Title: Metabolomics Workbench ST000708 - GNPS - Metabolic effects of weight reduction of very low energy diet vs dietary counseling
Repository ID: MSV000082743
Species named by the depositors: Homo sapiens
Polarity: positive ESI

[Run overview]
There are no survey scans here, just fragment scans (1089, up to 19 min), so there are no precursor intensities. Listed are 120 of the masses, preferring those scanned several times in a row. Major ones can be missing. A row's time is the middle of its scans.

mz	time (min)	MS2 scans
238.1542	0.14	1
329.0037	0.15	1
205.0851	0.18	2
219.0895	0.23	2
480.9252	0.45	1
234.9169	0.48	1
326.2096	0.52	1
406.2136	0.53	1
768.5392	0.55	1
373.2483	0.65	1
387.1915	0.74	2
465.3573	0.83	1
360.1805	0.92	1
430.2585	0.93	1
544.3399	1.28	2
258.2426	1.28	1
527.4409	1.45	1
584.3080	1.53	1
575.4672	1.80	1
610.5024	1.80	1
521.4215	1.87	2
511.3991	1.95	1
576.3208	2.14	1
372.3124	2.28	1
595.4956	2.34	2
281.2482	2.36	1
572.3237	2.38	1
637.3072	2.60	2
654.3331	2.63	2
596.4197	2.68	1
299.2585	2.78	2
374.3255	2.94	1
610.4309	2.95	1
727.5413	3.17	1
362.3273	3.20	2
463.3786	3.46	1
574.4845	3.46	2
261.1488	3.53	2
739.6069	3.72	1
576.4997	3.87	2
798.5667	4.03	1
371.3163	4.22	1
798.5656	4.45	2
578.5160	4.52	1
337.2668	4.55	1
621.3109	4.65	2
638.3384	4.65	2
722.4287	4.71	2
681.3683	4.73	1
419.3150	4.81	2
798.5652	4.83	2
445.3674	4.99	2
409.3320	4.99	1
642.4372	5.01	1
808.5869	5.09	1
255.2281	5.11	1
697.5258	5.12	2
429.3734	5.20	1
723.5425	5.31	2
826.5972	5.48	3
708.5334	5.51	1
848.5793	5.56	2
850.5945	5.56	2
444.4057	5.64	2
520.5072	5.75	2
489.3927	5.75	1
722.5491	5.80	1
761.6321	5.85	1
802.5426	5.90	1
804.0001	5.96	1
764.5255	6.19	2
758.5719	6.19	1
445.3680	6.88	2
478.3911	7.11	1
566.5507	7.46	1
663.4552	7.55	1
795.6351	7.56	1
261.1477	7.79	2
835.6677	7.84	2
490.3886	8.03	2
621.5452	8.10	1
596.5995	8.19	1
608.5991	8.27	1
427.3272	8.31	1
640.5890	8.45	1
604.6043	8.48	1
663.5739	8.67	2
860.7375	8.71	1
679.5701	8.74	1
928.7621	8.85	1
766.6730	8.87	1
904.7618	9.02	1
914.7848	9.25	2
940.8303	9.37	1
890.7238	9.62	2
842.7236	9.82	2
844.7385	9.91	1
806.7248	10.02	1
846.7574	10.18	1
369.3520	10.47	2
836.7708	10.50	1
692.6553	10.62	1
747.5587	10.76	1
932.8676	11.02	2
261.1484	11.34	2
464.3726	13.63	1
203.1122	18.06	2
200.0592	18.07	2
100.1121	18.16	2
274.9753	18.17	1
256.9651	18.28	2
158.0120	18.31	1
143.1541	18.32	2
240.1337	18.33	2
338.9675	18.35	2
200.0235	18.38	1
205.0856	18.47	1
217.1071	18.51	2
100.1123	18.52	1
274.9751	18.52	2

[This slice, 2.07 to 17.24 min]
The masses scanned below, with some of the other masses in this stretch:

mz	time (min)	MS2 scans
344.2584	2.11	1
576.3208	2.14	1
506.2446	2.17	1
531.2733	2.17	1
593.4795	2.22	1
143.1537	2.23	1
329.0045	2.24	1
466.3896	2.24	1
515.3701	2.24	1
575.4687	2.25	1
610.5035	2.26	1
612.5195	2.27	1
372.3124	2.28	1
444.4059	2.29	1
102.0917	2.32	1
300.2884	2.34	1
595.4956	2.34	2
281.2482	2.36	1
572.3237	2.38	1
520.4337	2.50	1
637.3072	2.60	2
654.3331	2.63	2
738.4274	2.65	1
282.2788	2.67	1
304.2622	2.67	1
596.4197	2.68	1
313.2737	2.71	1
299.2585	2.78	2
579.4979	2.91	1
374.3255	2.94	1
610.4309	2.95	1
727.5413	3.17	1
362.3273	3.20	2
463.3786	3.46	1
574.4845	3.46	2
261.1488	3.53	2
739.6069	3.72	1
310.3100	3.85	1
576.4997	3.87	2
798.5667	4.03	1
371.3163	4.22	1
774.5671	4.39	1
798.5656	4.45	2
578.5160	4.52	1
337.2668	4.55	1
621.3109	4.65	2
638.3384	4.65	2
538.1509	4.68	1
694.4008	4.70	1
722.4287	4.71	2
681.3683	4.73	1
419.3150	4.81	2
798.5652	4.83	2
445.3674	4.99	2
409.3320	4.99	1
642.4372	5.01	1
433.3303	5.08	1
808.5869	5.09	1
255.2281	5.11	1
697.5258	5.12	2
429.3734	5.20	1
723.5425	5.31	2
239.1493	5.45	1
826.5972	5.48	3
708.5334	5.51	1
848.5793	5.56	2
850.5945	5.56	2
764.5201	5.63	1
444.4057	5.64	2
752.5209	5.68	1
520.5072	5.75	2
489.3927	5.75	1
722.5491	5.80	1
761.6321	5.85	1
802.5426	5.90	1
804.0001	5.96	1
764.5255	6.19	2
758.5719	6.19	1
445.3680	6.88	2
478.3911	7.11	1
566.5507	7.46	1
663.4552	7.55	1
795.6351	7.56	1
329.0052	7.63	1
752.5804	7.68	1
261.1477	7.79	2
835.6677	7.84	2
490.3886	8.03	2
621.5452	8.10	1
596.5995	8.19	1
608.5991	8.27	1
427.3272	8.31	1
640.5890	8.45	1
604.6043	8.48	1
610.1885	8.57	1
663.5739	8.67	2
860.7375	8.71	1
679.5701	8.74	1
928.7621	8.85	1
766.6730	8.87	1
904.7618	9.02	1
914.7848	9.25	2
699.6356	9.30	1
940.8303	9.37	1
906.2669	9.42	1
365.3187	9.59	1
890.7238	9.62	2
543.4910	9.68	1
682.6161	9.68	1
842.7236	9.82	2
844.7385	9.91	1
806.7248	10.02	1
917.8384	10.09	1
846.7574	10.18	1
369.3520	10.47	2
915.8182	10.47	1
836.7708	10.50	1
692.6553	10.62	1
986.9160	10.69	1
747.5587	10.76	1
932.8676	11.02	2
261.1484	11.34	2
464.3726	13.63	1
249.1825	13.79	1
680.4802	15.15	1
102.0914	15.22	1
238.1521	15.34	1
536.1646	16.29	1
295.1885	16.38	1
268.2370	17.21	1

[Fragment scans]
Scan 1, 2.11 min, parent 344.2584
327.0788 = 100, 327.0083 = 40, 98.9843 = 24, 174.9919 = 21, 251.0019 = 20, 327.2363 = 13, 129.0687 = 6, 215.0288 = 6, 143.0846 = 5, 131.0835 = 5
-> The ion is C22H34NO2+. A better scan would help confirm this. Much of the strong signal is not assigned to this ion.

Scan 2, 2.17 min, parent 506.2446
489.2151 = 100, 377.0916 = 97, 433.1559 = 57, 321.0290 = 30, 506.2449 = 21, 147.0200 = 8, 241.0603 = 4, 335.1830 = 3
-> Mass differences fit NH3 to 489.2151. Assigned product ions: 489.2151 C23H39O7P2+, 377.0916 C15H23O7P2+. C23H42NO7P2+; most likely C23H38O7P2 as [M+NH4]+. No structure assigned. Estimated probability 0.81.
Chance of each structure for C23H38O7P2 [M+NH4]+: 18% CC(C)(C)c1cc(C(C)(C)C)c(OP2OCC3(CO2)COP(=O)(O)OC3)c(C(C)(C)C)c1 (in silico); 82% something else

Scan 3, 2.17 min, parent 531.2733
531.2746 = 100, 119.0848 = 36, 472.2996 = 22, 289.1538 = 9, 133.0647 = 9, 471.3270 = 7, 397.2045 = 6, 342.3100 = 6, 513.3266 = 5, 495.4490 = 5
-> Small ions: 119.0848 C9H11+. No confident formula. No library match.

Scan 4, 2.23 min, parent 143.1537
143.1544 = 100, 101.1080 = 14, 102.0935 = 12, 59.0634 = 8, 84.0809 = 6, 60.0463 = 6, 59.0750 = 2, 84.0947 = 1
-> Mass differences fit C3H9N to 84.0809. Fragments: 101.1080 C5H13N2+, 84.0809 C5H10N+. C8H19N2+; most likely C8H18N2 as [M+H]+. No structure assigned.

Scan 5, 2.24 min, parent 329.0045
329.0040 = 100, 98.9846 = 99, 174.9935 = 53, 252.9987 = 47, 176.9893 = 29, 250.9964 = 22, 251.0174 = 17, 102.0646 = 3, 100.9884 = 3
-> No confident formula. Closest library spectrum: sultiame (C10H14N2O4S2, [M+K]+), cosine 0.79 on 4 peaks; too weak to name it.

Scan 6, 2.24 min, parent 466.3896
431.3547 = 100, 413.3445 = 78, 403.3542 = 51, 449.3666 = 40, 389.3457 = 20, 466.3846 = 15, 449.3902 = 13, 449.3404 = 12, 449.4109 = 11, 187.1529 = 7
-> The ion is C28H52NO4+. A better scan would help confirm this.

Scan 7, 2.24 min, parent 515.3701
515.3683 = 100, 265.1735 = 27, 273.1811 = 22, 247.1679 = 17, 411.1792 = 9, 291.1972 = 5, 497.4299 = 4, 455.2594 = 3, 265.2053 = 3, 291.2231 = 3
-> Tentative composition C30H52NaO5+. A better scan would help confirm this.

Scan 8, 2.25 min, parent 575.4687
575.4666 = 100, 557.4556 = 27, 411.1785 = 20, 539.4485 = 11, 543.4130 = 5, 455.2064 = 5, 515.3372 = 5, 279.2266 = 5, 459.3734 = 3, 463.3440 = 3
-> Mass differences fit H2O to 557.4556. Assigned ions: 557.4556 C36H61O4+, 539.4485 C36H59O3+, 463.3440 C28H47O5+. Tentative composition C36H63O5+.

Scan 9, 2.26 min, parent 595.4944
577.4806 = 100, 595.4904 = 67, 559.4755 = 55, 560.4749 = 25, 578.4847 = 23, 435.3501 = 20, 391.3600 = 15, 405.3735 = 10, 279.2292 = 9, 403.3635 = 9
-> Mass differences fit H2O to 577.4806. Tentative composition C36H67O6+. A better scan would help confirm this.

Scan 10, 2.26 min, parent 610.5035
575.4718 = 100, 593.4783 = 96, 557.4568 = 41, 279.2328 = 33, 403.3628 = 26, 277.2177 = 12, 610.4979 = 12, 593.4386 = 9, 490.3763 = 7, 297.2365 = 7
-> Tentative composition C36H68NO6+. This ion alone may not settle the call. Estimated probability 0.59.

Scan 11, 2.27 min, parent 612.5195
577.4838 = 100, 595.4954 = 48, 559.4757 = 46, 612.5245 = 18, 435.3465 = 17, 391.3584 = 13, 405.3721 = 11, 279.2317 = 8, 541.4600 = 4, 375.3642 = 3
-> Assigned product ions: 595.4954 C36H67O6+, 577.4838 C36H65O5+, 391.3584 C26H47O2+. C36H70NO6+; most likely C36H66O6 as [M+NH4]+. No structure assigned. Estimated probability 0.86.

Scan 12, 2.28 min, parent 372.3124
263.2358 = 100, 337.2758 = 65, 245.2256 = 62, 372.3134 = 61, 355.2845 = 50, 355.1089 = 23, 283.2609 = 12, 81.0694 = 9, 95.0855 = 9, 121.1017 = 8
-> Mass differences fit NH3 to 355.2845. Small ions: 121.1017 C9H13+, 95.0855 C7H11+, 81.0694 C6H9+. No confident formula. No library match.

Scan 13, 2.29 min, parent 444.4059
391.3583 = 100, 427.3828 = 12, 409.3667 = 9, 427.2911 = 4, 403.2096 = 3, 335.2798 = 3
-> C26H54NO4+; most likely C26H50O4 as [M+NH4]+. No structure assigned. Estimated probability 0.76. Likely class: Fatty Acyls. A better scan would help confirm this.

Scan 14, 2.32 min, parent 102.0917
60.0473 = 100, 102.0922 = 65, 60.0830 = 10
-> Tentative composition C5H12NO+. Much of the strong signal is not assigned to this ion.

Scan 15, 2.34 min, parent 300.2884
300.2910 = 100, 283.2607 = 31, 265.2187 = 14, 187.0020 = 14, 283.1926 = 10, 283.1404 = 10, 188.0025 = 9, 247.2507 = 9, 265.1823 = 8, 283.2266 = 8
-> Mass differences fit NH3 to 283.2607. Tentative composition C18H38NO2+. A better scan would help confirm this.

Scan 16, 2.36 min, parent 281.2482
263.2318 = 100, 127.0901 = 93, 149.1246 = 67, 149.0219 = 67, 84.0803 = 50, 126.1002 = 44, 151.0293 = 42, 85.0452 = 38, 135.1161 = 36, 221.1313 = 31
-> Small ions: 135.1161 C10H15+. No confident formula. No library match.

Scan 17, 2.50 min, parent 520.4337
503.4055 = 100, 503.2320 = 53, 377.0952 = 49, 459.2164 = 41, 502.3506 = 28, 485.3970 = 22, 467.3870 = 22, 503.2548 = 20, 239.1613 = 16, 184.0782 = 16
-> Mass differences fit NH3 to 503.4055, H2O + NH3 to 485.3970. No confident formula. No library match.

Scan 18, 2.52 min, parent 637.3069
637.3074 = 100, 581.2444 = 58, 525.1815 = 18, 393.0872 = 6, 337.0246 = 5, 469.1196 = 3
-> Mass differences fit C4H8 to 581.2444. Tentative composition C33H51O8P2+. This ion alone may not settle the call. Estimated probability 0.76.

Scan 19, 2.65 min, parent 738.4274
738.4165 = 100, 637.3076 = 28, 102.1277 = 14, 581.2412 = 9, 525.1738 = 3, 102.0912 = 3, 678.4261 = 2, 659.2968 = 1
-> Ranked ion formulas (unconfirmed): C35H64NO15+ 0.53. If C35H64NO15+: peaks explained: 637.3076 C29H49O15+, 581.2412 C25H41O15+. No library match.

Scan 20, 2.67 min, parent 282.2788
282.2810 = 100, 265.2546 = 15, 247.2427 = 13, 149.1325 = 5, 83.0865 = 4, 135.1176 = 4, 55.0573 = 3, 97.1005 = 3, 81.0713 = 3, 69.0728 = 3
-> Small ions: 97.1005 C7H13+. No confident formula. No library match.

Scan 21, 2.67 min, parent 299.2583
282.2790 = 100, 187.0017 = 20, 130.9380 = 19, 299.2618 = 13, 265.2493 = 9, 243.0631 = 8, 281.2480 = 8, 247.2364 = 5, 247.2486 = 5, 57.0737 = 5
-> The ion is C18H35O3+. A better scan would help confirm this. Much of the strong signal is not assigned to this ion.

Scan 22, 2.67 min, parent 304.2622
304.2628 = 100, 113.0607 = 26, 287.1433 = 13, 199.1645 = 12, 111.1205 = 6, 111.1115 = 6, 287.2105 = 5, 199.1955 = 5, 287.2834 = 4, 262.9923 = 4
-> The ion is C18H35NNaO+. This ion alone may not settle the call.

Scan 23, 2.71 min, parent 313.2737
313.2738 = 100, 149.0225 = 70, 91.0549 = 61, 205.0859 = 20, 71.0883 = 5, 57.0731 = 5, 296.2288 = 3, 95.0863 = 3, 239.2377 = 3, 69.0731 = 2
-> Fragments: 239.2377 C16H31O+, 95.0863 C7H11+, 91.0549 C7H7+. The ion is C19H37O3+. May be an in-source fragment.

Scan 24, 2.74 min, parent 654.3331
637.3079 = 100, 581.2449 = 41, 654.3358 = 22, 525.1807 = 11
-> Assigned ions: 637.3079 C33H51O8P2+, 581.2449 C29H43O8P2+, 525.1807 C25H35O8P2+. [M+NH4]+ of C33H50O8P2; best candidate, uncertain: CC(C)(C)c1ccc(OP2(=O)OCC3(CO2)COP(=O)(Oc2ccc(C(C)(C)C)cc2C(C)(C)C)OC3)c(C(C)(C)C)c1. Estimated probability 0.63.
Chance of each structure for C33H50O8P2 [M+NH4]+: 63% CC(C)(C)c1ccc(OP2(=O)OCC3(CO2)COP(=O)(Oc2ccc(C(C)(C)C)cc2C(C)(C)C)OC3)c(C(C)(C)C)c1; 37% something else

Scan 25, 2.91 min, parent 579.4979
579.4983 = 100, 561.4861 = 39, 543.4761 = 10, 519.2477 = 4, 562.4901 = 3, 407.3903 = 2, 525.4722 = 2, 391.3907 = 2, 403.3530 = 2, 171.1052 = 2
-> Mass differences fit H2O to 561.4861, 2 H2O to 543.4761. Ranked ion formulas (unconfirmed): C34H68NaO5+ 0.09. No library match.

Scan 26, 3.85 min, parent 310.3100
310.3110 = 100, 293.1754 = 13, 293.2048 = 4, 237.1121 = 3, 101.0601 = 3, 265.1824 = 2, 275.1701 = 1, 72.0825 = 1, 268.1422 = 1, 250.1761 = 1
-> Tentative composition C20H40NO+. A better scan would help confirm this.

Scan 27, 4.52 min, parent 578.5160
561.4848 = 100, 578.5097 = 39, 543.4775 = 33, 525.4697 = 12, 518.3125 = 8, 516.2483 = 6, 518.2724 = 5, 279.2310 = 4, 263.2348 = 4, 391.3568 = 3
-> Mass differences fit H2O + NH3 to 543.4775. Ranked ion formulas (unconfirmed): C36H68NO4+ 0.50. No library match.

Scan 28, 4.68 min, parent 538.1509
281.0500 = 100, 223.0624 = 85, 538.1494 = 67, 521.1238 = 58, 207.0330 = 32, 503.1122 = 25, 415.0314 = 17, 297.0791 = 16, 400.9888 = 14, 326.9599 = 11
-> Reads as siloxane background ion. Estimated probability 0.95.

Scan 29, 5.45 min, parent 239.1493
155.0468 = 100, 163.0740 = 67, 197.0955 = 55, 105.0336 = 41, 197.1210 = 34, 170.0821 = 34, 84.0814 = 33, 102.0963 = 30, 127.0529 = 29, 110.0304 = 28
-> Small ions: 84.0814 C5H10N+. Commonly read as 84.0814 (lysine or pipecolate immonium), though other structures fit. No confident formula. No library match.

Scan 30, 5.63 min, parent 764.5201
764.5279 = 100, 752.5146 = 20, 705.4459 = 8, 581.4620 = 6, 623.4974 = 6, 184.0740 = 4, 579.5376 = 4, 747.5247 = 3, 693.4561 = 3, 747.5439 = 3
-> Mass differences fit C3H9N to 705.4459, C2H8NO4P to 623.4974. No confident formula. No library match.

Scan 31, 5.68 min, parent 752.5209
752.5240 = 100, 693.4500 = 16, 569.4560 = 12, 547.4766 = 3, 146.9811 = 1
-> The ion is C40H76NNaO8P+.

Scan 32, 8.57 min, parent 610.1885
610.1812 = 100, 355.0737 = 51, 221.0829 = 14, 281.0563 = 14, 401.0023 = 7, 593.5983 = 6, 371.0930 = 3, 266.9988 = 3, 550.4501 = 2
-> Reads as siloxane background ion. Estimated probability 0.95.

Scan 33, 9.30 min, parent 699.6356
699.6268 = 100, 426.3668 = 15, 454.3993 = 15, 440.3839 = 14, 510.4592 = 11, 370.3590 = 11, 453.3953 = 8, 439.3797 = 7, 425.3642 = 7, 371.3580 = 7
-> Tentative composition C42H84NO6+. What was isolated is the M+1 isotope of that ion.

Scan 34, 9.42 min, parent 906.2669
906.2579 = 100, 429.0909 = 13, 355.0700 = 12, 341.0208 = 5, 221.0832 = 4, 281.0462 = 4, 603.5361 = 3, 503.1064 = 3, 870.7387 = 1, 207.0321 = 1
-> Reads as siloxane background ion. Estimated probability 0.95.

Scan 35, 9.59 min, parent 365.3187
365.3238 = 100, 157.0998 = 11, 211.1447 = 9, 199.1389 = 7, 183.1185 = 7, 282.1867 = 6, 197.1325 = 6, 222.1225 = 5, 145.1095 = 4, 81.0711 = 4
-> No confident formula. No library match.

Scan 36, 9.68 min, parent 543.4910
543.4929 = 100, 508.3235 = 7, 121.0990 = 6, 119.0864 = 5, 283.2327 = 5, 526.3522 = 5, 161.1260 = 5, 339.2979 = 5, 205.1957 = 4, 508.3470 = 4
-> No confident formula. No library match.

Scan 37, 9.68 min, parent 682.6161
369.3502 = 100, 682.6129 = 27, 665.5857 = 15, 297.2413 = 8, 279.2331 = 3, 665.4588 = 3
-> Mass differences fit NH3 to 665.5857. Likely the lipid CE 18:2;O (C45H76O3, [M+NH4]+). A better scan would help confirm this. Estimated probability 0.79.

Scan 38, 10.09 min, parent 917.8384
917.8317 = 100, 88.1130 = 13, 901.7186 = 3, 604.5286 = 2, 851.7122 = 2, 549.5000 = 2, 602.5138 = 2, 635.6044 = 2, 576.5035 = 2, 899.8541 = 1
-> The ion is C58H110NO6+. What was isolated is the M+1 isotope of that ion. Estimated probability 0.92.

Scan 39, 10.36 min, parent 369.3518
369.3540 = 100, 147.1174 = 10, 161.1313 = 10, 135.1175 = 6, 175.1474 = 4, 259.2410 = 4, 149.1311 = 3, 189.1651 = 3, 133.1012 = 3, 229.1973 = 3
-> Small ions: 147.1174 C11H15+, 135.1175 C10H15+, 133.1012 C10H13+. No confident formula. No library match.

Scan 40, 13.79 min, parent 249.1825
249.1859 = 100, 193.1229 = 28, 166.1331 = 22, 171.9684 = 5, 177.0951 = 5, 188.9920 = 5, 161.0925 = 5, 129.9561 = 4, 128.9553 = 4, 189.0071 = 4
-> Small ions: 166.1331 C9H16N3+. No confident formula. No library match.

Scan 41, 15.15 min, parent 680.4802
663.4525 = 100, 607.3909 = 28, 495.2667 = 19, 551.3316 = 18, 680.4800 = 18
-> Mass differences fit NH3 to 663.4525. [M+NH4]+ of C42H63O4P, probably Tris(2,4-di-tert-butylphenyl)phosphate, CC(C)(C)c1ccc(OP(=O)(Oc2ccc(C(C)(C)C)cc2C(C)(C)C)Oc2ccc(C(C)(C)C)cc2C(C)(C)C)c(C(C)(C)C)c1. Estimated probability 0.73. Likely class: Organic phosphoric acids and derivatives.
Chance of each structure for C42H63O4P [M+NH4]+: 73% Tris(2,4-di-tert-butylphenyl)phosphate, CC(C)(C)c1ccc(OP(=O)(Oc2ccc(C(C)(C)C)cc2C(C)(C)C)Oc2ccc(C(C)(C)C)cc2C(C)(C)C)c(C(C)(C)C)c1; 4% tris(3,5-ditert-butylphenyl) phosphate, CC(C)(C)c1cc(OP(=O)(Oc2cc(C(C)(C)C)cc(C(C)(C)C)c2)Oc2cc(C(C)(C)C)cc(C(C)(C)C)c2)cc(C(C)(C)C)c1; 23% something else

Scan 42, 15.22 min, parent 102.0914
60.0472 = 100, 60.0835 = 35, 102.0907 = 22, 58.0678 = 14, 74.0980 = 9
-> Tentative composition C5H12NO+. Much of the strong signal is not assigned to this ion.

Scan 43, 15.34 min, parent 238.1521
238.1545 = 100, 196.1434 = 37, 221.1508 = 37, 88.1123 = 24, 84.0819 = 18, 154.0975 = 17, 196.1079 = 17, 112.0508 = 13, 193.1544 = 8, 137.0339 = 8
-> Small ions: 88.1123 C5H14N+. No confident formula. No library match.

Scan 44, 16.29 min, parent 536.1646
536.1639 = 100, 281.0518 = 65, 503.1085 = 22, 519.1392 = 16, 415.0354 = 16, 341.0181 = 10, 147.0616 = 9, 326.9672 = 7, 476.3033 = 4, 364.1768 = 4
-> Reads as siloxane background ion. Estimated probability 0.95.

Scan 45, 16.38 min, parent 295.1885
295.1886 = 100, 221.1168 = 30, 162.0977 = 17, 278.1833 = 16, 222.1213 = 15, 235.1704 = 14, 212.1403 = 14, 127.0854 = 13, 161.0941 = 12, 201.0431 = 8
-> No confident formula. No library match.

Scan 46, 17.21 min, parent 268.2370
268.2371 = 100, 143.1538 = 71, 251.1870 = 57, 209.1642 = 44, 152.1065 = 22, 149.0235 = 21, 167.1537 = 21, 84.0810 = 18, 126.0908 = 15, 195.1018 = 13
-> Small ions: 167.1537 C10H19N2+, 143.1538 C8H19N2+, 84.0810 C5H10N+. Commonly read as 84.0810 (lysine or pipecolate immonium), though other structures fit. No confident formula. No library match.

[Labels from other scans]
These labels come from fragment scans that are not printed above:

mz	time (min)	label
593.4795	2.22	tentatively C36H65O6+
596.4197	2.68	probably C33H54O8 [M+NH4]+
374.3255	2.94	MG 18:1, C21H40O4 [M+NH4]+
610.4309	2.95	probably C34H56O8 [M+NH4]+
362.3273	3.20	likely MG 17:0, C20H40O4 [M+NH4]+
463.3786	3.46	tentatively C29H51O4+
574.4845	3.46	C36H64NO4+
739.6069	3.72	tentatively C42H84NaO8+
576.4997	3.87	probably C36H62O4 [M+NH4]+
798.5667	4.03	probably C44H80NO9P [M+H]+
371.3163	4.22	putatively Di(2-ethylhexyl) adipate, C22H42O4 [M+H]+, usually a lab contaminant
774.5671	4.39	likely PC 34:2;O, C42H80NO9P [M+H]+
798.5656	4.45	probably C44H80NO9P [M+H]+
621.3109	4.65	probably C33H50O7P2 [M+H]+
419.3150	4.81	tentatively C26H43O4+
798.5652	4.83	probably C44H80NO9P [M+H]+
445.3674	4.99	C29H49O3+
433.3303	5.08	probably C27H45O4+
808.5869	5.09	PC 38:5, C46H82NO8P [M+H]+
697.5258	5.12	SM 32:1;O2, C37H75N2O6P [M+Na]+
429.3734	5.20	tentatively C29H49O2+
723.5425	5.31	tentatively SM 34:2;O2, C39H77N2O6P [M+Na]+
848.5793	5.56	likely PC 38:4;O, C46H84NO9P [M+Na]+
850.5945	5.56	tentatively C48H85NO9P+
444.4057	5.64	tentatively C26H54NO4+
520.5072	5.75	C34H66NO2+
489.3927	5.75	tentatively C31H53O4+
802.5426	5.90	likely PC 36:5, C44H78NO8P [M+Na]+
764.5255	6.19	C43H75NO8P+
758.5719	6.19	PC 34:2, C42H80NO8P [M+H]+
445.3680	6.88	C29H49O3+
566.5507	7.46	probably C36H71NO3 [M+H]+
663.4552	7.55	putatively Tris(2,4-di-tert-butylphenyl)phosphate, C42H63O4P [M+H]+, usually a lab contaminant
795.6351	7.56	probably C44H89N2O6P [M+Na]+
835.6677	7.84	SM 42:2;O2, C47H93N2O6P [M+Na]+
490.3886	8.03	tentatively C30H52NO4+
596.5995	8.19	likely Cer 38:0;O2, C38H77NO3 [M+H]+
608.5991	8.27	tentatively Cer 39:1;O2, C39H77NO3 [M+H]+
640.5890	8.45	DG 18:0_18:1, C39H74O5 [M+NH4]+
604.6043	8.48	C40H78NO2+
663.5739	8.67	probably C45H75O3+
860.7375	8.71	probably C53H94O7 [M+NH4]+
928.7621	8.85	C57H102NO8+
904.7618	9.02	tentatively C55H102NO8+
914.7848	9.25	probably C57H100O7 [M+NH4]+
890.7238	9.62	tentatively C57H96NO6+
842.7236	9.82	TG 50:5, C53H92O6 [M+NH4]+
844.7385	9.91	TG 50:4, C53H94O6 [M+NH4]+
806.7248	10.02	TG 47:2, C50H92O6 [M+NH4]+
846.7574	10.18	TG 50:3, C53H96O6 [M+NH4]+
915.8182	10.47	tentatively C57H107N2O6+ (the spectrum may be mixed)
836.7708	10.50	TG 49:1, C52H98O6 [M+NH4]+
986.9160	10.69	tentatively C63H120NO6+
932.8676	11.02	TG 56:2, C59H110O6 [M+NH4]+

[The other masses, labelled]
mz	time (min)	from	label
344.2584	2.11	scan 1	probably C22H34NO2+ (the spectrum may be mixed)
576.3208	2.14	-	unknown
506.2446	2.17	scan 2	probably C23H38O7P2 [M+NH4]+
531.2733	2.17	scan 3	unknown
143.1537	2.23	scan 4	probably C8H18N2 [M+H]+
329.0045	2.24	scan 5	unknown
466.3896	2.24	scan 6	probably C28H52NO4+
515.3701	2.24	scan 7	tentatively C30H52NaO5+
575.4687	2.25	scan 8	tentatively C36H63O5+
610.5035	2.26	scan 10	tentatively C36H68NO6+
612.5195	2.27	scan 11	probably C36H66O6 [M+NH4]+
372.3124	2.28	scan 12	unknown
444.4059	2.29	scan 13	probably C26H50O4 [M+NH4]+
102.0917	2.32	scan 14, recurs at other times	tentatively C5H12NO+ (the spectrum may be mixed) (perhaps background, or a peak's tail)
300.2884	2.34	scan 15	tentatively C18H38NO2+
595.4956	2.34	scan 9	tentatively C36H67O6+
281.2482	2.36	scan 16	unknown
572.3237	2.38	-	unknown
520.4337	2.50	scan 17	unknown
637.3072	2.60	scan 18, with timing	probably [M+H]+ of the molecule that gives 654.3331 (C33H50O8P2), usually a lab contaminant
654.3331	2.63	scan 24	tentatively CC(C)(C)c1ccc(OP2(=O)OCC3(CO2)COP(=O)(Oc2ccc(C(C)(C)C)cc2C(C)(C)C)OC3)c(C(C)(C)C)c1, C33H50O8P2 [M+NH4]+, usually a lab contaminant
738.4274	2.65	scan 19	unknown
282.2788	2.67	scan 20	unknown
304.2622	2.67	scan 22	probably C18H35NNaO+
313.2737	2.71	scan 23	probably C19H37O3+
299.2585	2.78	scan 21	probably C18H35O3+ (the spectrum may be mixed)
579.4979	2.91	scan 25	unknown
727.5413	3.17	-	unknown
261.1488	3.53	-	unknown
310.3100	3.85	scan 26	tentatively C20H40NO+
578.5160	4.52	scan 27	unknown
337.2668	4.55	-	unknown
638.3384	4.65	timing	probably [M+NH4]+ of the molecule that gives 621.3109 (C33H50O7P2)
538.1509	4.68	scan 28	probably a siloxane background ion
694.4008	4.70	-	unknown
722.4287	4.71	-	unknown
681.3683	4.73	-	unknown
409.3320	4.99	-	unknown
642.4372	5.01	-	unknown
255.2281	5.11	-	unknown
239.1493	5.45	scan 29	unknown
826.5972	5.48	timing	probably [M+H]+ of the molecule that gives 848.5793 (likely PC 38:4;O)
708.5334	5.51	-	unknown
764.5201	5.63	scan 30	unknown
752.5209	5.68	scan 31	probably C40H76NNaO8P+
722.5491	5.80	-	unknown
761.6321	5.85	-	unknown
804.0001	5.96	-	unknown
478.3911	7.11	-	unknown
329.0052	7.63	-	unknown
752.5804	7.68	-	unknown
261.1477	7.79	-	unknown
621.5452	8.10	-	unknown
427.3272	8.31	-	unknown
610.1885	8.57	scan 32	probably a siloxane background ion
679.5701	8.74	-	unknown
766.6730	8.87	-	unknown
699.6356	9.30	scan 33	perhaps an isotope peak of C42H84NO6+
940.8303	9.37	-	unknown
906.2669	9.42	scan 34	probably a siloxane background ion
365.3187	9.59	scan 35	unknown
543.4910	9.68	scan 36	unknown
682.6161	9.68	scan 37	likely CE 18:2;O, C45H76O3 [M+NH4]+
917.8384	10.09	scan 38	perhaps an isotope peak of C58H110NO6+
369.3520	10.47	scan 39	unknown
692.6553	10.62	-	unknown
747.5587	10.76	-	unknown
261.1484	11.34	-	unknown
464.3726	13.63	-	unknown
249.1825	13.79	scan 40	unknown
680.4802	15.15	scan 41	likely Tris(2,4-di-tert-butylphenyl)phosphate, C42H63O4P [M+NH4]+, usually a lab contaminant
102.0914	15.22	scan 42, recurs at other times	tentatively C5H12NO+ (the spectrum may be mixed) (perhaps background, or a peak's tail)
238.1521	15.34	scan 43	unknown
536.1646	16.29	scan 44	probably a siloxane background ion
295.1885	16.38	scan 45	unknown
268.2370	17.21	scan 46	unknown

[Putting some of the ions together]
- At 2.63 min, 2 masses probably come from one molecule, tentatively CC(C)(C)c1ccc(OP2(=O)OCC3(CO2)COP(=O)(Oc2ccc(C(C)(C)C)cc2C(C)(C)C)OC3)c(C(C)(C)C)c1 (C33H50O8P2), usually a lab contaminant: 654.3331 [M+NH4]+ and 637.3072 [M+H]+.
- At 4.65 min, 2 masses probably come from one molecule, C33H50O7P2: 621.3109 [M+H]+ and 638.3384 [M+NH4]+.
- At 5.56 min, 2 masses probably come from one molecule, likely PC 38:4;O (C46H84NO9P): 848.5793 [M+Na]+ and 826.5972 [M+H]+.